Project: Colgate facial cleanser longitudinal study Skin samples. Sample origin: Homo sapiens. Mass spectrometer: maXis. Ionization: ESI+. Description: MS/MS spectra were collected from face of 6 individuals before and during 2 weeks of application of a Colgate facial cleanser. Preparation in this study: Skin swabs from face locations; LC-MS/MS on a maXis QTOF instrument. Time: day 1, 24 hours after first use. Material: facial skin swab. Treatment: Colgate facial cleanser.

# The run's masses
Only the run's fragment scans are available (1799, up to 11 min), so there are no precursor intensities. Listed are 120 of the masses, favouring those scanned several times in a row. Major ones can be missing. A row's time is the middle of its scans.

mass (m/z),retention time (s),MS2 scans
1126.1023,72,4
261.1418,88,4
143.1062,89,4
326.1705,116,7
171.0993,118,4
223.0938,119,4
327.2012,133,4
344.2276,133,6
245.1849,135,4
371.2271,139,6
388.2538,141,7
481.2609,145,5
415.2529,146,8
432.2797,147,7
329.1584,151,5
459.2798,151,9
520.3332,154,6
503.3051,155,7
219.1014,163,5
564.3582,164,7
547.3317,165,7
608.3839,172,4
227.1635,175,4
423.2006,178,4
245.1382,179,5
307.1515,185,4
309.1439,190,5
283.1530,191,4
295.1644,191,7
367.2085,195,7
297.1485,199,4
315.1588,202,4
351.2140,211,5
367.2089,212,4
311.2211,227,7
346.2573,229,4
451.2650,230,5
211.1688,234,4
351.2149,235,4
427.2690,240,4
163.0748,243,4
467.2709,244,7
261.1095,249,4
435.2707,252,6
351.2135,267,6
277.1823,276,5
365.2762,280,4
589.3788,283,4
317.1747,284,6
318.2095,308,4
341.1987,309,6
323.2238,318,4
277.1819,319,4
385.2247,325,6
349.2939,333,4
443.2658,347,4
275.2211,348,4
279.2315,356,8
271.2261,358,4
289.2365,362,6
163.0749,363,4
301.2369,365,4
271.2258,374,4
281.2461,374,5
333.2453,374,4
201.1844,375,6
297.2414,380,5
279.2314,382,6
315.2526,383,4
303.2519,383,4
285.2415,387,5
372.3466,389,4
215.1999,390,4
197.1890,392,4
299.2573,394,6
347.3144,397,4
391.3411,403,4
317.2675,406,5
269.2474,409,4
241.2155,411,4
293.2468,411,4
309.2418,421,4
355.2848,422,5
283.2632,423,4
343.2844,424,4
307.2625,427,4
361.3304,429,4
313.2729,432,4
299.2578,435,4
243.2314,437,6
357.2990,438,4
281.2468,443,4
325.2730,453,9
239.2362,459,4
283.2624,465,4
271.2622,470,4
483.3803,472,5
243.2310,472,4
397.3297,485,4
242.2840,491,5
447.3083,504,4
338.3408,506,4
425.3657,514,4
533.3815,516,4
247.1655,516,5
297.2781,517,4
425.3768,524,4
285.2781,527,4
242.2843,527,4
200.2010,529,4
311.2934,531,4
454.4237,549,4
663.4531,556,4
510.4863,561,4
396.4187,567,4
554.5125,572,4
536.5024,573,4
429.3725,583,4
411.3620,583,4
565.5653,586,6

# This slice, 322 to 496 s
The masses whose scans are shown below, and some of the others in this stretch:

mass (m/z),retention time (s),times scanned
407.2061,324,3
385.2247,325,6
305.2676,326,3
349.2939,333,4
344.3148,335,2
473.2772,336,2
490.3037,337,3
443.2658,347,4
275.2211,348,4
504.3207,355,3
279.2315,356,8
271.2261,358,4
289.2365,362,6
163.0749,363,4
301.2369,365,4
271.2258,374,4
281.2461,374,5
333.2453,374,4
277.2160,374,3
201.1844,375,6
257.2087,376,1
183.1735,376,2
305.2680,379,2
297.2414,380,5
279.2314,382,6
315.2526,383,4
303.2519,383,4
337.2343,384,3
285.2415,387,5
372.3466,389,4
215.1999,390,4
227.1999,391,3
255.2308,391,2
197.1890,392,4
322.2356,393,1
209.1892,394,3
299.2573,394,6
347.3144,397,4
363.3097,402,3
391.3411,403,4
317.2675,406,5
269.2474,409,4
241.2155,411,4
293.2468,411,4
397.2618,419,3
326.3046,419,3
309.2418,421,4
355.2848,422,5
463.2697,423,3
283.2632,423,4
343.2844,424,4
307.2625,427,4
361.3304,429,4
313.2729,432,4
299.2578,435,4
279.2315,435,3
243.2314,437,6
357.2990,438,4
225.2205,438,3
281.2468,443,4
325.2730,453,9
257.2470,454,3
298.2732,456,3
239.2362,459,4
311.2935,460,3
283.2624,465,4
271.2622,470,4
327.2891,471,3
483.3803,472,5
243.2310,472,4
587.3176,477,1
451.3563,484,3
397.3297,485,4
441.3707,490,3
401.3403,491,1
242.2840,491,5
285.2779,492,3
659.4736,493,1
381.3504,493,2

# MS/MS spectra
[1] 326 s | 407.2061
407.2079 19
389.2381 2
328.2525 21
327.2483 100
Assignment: Ion C17H36NaO7S+, likely [M+Na]+ of C17H36O7S; structure open. Class: Organic sulfuric acids and derivatives.
Possible structures for C17H36O7S [M+Na]+ (probability): 2-[2-(2-undecoxyethoxy)ethoxy]ethyl hydrogen sulfate, CCCCCCCCCCCOCCOCCOCCOS(=O)(=O)O: 46%; other: 54%
Peak assignments: 327.2483 C17H36NaO4+ (SO3 lost); 407.2079 C17H36NaO7S+ (precursor)

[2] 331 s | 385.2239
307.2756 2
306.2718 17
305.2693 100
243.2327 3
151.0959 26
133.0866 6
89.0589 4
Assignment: Comes out with scan 1, and the two masses fit one molecule, C17H36O7S, as [M+Na]+ there and [M+H]+ here. Tentatively 2-[2-(2-undecoxyethoxy)ethoxy]ethyl hydrogen sulfate, CCCCCCCCCCCOCCOCCOCCOS(=O)(=O)O or a related isomer (C17H36O7S, [M+H]+).
Peak assignments: 89.0589 C4H9O2+; 133.0866 C6H13O3+; 151.0959 C6H15O4+; 305.2693 C17H37O4+ (SO3 lost)

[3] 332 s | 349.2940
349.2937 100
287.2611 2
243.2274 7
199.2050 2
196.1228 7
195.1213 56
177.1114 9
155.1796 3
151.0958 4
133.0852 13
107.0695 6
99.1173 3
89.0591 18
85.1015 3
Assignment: Ion C19H41O5+, likely [M+H]+ of C19H40O5; structure open.
Possible structures for C19H40O5 [M+H]+ (probability): 2-[2-[2-(2-undecoxyethoxy)ethoxy]ethoxy]ethanol, CCCCCCCCCCCOCCOCCOCCOCCO: 7%; 2-[2-[2-(2-undecan-2-yloxyethoxy)ethoxy]ethoxy]ethanol, CCCCCCCCCC(C)OCCOCCOCCOCCO: 6%; other: 87%
Peak assignments: 85.1015 C6H13+; 99.1173 C7H15+; 107.0695 C4H11O3+; 151.0958 C6H15O4+; 155.1796 C11H23+; 195.1213 C8H19O5+; 349.2937 C19H41O5+ (precursor)

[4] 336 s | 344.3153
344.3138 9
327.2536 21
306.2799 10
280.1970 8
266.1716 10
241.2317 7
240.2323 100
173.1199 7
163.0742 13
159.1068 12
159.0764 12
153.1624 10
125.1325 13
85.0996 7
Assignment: Composition C20H42NO3+; not identified further.
Possible structures for C20H41NO3 [M+H]+ (probability): CC(C)NC(=O)C(C)(C)CC(C)(C)CC(C)(C)OCCC(C)(C)O: 10%; other: 90%
Peak assignments: 125.1325 C9H17+; 153.1624 C11H21+; 240.2323 C15H30NO+; 344.3138 C20H42NO3+ (precursor)

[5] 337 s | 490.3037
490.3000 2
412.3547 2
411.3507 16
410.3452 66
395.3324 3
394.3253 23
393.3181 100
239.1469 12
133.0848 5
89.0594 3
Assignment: Ion C21H48NO9S+, likely [M+NH4]+ of C21H44O9S; structure open. Class: Organic sulfuric acids and derivatives.
Possible structures for C21H44O9S [M+NH4]+ (probability): CCCCCCCCCCCOCCOCCOCCOCCOCCOS(=O)(=O)O (in silico): 17%; other: 83%
Peak assignments: 133.0848 C6H13O3+; 393.3181 C21H45O6+ (H3NO3S lost); 490.3000 C21H48NO9S+ (precursor)

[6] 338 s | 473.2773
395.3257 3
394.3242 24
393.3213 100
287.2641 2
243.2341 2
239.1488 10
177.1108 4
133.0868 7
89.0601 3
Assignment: Appears at about the same time as scan 5, and the two masses fit one molecule, C21H44O9S, as [M+NH4]+ there and [M+H]+ here. The ion is then C21H45O9S+.
Possible structures for C21H44O9S [M+H]+ (probability): CCCCCCCCCCCOCCOCCOCCOCCOCCOS(=O)(=O)O (in silico): 20%; other: 80%
Peak assignments: 133.0868 C6H13O3+; 177.1108 C8H17O4+; 239.1488 C10H23O6+; 393.3213 C21H45O6+ (SO3 lost)

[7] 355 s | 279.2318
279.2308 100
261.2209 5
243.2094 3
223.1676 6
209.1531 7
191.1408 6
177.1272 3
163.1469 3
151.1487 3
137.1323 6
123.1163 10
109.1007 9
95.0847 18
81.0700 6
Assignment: Composition C18H31O2+; not identified further. Class: Fatty Acyls.
Peak assignments: 81.0700 C6H9+; 95.0847 C7H11+; 109.1007 C8H13+; 123.1163 C9H15+; 137.1323 C10H17+; 151.1487 C11H19+; 163.1469 C12H19+; 177.1272 C12H17O+; 209.1531 C13H21O2+ (C5H10 lost); 223.1676 C14H23O2+ (C4H8 lost); 243.2094 C18H27+ (2 H2O lost); 261.2209 C18H29O+ (H2O lost); 279.2308 C18H31O2+ (precursor)

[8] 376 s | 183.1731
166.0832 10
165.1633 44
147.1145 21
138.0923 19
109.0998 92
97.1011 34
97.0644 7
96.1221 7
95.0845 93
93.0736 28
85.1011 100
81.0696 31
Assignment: Composition C12H23O+; not identified further.
Peak assignments: 81.0696 C6H9+; 85.1011 C6H13+ (C6H10O lost); 95.0845 C7H11+ (C5H12O lost); 97.0644 C6H9O+ (C6H14 lost); 97.1011 C7H13+ (C5H10O lost); 109.0998 C8H13+ (C4H10O lost); 165.1633 C12H21+ (H2O lost)

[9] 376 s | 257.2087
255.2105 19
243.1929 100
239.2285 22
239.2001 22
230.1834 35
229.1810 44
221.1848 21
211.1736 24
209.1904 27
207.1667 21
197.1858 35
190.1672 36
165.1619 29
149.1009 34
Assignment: Best ion formula, uncertain: C15H29O3+. This scan alone may not settle the call. Much of the strong signal is not assigned to this ion.

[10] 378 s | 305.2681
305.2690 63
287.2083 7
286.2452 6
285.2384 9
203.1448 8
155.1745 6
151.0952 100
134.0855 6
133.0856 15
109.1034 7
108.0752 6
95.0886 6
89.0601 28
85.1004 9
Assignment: Ion C17H37O4+, likely [M+H]+ of C17H36O4; structure open. Class: Organooxygen compounds.
Possible structures for C17H36O4 [M+H]+ (probability): 2-[2-(2-undecoxyethoxy)ethoxy]ethanol, CCCCCCCCCCCOCCOCCOCCO: 29%; 2-[2-[2-(2-methyldecoxy)ethoxy]ethoxy]ethanol, CCCCCCCCC(C)COCCOCCOCCO: 5%; 2-[2-[2-(3-methyldecoxy)ethoxy]ethoxy]ethanol, CCCCCCCC(C)CCOCCOCCOCCO: 5%; 2-[2-(2-undecan-5-yloxyethoxy)ethoxy]ethanol, CCCCCCC(CCCC)OCCOCCOCCO: 3%; other: 58%
Peak assignments: 85.1004 C6H13+; 151.0952 C6H15O4+; 305.2690 C17H37O4+ (precursor)

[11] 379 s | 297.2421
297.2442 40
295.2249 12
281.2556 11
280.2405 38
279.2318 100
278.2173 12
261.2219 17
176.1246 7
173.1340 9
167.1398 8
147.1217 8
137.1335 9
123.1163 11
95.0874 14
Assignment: Composition C18H33O3+; not identified further.
Peak assignments: 123.1163 C9H15+; 137.1335 C10H17+; 261.2219 C18H29O+ (2 H2O lost); 279.2318 C18H31O2+ (H2O lost); 297.2442 C18H33O3+ (precursor)

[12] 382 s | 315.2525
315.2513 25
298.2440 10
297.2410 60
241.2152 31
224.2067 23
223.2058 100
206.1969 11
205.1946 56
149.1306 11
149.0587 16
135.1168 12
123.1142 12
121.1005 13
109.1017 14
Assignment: Ion C18H35O4+, likely [M+H]+ of C18H34O4; structure open.
Peak assignments: 109.1017 C8H13+; 121.1005 C9H13+; 135.1168 C10H15+; 205.1946 C15H25+; 223.2058 C15H27O+ (C3H8O3 lost); 241.2152 C15H29O2+ (C3H6O2 lost); 297.2410 C18H33O3+ (H2O lost); 315.2513 C18H35O4+ (precursor)

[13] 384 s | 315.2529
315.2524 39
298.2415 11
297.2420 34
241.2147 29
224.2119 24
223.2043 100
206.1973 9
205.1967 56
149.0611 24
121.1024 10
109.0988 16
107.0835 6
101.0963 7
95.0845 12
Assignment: Ion C18H35O4+, likely [M+H]+ of C18H34O4; structure open. Class: Glycerolipids.
Peak assignments: 95.0845 C7H11+; 101.0963 C6H13O+; 223.2043 C15H27O+ (C3H8O3 lost); 241.2147 C15H29O2+ (C3H6O2 lost); 297.2420 C18H33O3+ (H2O lost); 315.2524 C18H35O4+ (precursor)

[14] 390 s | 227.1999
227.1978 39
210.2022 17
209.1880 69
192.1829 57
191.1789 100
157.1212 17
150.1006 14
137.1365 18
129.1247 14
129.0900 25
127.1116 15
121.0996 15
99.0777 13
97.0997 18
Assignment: Ion C14H27O2+, likely [M+H]+ of C14H26O2; structure open. Class: Lactones.
Possible structures for C14H26O2 [M+H]+ (probability): delta-Tetradecalactone, CCCCCCCCCC1CCCC(=O)O1: 38%; gamma-Tetradecalactone, CCCCCCCCCCC1CCC(=O)O1: 10%; other: 52%
Peak assignments: 97.0997 C7H13+; 121.0996 C9H13+; 127.1116 C8H15O+; 129.0900 C7H13O2+ (C7H14 lost); 157.1212 C9H17O2+ (C5H10 lost); 191.1789 C14H23+ (2 H2O lost); 209.1880 C14H25O+ (H2O lost); 227.1978 C14H27O2+ (precursor)

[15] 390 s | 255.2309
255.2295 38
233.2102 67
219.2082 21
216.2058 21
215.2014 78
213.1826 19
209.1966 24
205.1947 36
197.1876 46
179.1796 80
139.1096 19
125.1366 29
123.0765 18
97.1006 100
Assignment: Composition C16H31O2+; not identified further.
Peak assignments: 97.1006 C7H13+; 179.1796 C13H23+ (C3H8O2 lost); 205.1947 C15H25+; 215.2014 C13H27O2+ (C3H4 lost); 255.2295 C16H31O2+ (precursor)

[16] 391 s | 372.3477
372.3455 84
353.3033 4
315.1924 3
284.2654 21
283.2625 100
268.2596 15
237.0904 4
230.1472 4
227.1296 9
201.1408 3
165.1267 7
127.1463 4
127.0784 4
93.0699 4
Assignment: Best ion formula, uncertain: C22H46NO3+. This scan alone may not settle the call.
Peak assignments: 93.0699 C7H9+; 165.1267 C11H17O+; 283.2625 C18H35O2+ (C4H11NO lost); 372.3455 C22H46NO3+ (precursor)

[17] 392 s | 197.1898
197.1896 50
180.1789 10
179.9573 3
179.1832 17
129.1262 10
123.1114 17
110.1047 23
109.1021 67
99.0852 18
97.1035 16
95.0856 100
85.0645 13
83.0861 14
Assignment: Composition C13H25O+; not identified further.
Peak assignments: 83.0861 C6H11+; 85.0645 C5H9O+; 95.0856 C7H11+; 109.1021 C8H13+ (C5H12O lost); 129.1262 C8H17O+ (C5H8 lost); 197.1896 C13H25O+ (precursor)

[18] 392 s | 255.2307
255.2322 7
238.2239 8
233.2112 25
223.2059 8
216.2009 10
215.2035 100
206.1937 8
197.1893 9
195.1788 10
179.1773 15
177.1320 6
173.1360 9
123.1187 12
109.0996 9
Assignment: Composition C16H31O2+; not identified further. This scan alone may not settle the call. Much of the strong signal is not assigned to this ion.

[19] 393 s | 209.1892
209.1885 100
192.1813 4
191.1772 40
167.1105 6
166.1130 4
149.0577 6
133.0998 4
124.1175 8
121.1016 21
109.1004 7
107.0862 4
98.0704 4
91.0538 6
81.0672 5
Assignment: Ion C14H25O+, likely [M+H]+ of C14H24O; structure open.

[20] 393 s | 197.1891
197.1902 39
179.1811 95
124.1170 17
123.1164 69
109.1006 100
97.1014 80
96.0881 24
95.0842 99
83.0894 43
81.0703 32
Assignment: Composition C13H25O+; not identified further.
Peak assignments: 81.0703 C6H9+; 95.0842 C7H11+; 97.1014 C7H13+; 109.1006 C8H13+ (C5H12O lost); 123.1164 C9H15+ (C4H10O lost); 197.1902 C13H25O+ (precursor)

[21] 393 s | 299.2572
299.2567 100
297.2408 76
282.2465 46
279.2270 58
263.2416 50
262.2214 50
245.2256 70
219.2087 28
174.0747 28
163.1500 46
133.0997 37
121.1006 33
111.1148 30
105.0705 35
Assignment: Composition C18H35O3+; not identified further. Much of the strong signal is not assigned to this ion.

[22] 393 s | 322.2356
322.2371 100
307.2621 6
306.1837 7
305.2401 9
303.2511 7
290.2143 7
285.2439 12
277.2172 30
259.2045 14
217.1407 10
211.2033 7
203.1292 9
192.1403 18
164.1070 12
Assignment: Best ion formula, uncertain: C17H33NNaO3+. Another ion of the same compound would help confirm this.

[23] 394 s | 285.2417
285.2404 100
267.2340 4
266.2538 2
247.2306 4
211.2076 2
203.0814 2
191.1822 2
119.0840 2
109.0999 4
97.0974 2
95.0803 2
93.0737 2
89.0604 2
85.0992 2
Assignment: Composition C17H33O3+; not identified further.

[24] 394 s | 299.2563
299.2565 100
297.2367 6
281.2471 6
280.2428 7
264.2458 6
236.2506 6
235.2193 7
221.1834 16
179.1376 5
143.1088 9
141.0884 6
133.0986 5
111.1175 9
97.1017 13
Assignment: Best ion formula, uncertain: C18H35O3+.

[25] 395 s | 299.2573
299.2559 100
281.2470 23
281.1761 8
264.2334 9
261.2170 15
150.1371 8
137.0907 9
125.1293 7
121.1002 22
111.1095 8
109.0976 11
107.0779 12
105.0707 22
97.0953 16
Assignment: Composition C18H35O3+; not identified further.

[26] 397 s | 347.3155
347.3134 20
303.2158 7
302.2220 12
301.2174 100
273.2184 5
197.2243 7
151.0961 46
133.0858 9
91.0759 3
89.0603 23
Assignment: Composition C20H43O4+; not identified further.

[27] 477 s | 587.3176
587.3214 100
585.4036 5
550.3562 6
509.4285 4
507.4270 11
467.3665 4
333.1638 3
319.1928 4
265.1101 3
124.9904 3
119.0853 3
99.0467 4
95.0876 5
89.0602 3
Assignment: Low-mass fragments fit 119.0853 C9H11+, 89.0602 C4H9O2+. Possible markers: 89.0602 (polyethylene glycol unit).

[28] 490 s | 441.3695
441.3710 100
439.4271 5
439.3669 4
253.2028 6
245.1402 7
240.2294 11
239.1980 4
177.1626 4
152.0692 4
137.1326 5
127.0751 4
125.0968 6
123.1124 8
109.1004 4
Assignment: Best ion formula, uncertain: C30H49O2+. This scan alone may not settle the call.

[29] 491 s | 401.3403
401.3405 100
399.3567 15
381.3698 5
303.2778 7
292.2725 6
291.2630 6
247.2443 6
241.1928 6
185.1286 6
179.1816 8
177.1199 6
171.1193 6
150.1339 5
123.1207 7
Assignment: Best ion formula, uncertain: C27H45O2+.

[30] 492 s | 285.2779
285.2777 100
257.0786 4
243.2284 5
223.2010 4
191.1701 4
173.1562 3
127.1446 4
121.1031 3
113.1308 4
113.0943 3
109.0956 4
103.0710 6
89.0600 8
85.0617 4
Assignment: Ion C18H37O2+, likely [M+H]+ of C18H36O2; structure open.

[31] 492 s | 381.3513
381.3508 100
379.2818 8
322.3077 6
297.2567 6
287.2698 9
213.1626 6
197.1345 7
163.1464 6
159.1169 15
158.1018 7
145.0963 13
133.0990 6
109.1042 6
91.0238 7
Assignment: Best ion formula, uncertain: C28H45+. This scan alone may not settle the call.

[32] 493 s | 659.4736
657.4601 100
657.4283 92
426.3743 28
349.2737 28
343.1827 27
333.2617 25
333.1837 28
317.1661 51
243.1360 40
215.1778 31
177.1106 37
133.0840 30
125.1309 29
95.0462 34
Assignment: Best ion formula, uncertain: C34H68NaO10+. Another ion of the same compound would help confirm this.

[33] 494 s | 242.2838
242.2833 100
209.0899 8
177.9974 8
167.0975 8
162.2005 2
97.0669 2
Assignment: Composition C16H36N+; not identified further.

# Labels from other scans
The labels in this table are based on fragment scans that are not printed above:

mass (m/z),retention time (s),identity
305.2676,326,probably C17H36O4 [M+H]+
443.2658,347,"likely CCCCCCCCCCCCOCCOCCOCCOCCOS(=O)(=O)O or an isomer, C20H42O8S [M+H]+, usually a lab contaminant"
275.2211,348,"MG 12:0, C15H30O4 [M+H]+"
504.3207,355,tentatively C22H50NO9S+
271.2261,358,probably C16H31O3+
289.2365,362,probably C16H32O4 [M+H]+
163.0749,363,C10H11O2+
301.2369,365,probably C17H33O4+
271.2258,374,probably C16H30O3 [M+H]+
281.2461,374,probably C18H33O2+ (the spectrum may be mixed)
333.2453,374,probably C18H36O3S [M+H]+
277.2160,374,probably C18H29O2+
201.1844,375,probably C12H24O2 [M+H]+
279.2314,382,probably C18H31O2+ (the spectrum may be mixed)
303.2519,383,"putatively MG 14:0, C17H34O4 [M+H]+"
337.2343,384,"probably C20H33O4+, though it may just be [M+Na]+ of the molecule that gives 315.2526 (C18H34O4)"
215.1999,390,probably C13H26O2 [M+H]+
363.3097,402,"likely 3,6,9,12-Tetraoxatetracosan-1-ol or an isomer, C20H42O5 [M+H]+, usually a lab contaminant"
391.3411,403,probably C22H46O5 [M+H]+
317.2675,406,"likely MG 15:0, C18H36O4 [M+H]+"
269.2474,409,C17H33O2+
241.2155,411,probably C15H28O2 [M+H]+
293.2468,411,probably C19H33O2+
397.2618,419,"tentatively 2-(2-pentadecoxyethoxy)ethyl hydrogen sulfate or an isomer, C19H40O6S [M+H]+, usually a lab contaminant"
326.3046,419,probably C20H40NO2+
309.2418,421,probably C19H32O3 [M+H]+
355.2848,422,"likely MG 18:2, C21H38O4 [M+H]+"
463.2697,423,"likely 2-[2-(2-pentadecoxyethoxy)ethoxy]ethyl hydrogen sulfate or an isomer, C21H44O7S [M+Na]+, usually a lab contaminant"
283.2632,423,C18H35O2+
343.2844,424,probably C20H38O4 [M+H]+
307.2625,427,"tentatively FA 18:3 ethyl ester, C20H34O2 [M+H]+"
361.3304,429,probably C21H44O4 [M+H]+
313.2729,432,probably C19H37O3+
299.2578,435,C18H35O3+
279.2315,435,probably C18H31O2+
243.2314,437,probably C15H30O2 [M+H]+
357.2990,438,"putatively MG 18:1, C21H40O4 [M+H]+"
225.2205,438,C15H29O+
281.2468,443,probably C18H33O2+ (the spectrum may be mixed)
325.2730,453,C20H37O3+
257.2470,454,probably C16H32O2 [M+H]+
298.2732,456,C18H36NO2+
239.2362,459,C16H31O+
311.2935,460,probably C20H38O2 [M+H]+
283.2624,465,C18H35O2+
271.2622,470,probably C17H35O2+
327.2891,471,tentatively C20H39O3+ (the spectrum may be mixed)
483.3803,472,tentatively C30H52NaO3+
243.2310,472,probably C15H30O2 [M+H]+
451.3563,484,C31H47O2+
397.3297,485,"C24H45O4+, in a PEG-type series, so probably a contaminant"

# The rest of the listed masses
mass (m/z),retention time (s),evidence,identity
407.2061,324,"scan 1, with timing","probably [M+Na]+ of the molecule that gives 385.2247 (C17H36O7S), usually a lab contaminant"
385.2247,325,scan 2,"tentatively 2-[2-(2-undecoxyethoxy)ethoxy]ethyl hydrogen sulfate or an isomer, C17H36O7S [M+H]+, usually a lab contaminant"
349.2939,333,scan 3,probably C19H40O5 [M+H]+
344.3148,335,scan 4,C20H42NO3+
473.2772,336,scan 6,"probably C21H44O9S [M+H]+, in a PEG-type series, so probably a contaminant"
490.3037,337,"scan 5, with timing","probably [M+NH4]+ of the molecule that gives 473.2772 (C21H44O9S), in a PEG-type series, so probably a contaminant"
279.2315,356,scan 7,C18H31O2+
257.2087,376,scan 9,tentatively C15H29O3+ (the spectrum may be mixed)
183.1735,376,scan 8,C12H23O+
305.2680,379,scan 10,probably C17H36O4 [M+H]+
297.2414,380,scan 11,C18H33O3+
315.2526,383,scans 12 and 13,probably C18H34O4 [M+H]+
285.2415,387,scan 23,probably C17H33O3+
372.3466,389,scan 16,tentatively C22H46NO3+
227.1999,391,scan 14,probably C14H26O2 [M+H]+
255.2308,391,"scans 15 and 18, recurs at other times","C16H31O2+ (perhaps background, or a peak's tail)"
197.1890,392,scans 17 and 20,C13H25O+
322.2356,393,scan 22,tentatively C17H33NNaO3+
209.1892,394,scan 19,probably C14H24O [M+H]+
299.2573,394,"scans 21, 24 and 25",probably C18H35O3+ (the spectrum may be mixed)
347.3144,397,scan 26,probably C20H43O4+
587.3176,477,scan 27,unassigned
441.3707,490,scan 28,tentatively C30H49O2+
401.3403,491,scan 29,tentatively C27H45O2+
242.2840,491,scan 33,probably C16H36N+
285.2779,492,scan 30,probably C18H36O2 [M+H]+
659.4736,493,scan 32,tentatively C34H68NaO10+
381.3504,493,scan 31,tentatively C28H45+

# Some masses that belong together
- At 325 s, 2 masses probably come from one molecule, tentatively 2-[2-(2-undecoxyethoxy)ethoxy]ethyl hydrogen sulfate or an isomer (C17H36O7S), usually a lab contaminant: 385.2247 [M+H]+ and 407.2061 [M+Na]+.
- At 336 s, 2 masses probably come from one molecule, C21H44O9S, in a PEG-type series, so probably a contaminant: 473.2772 [M+H]+ and 490.3037 [M+NH4]+.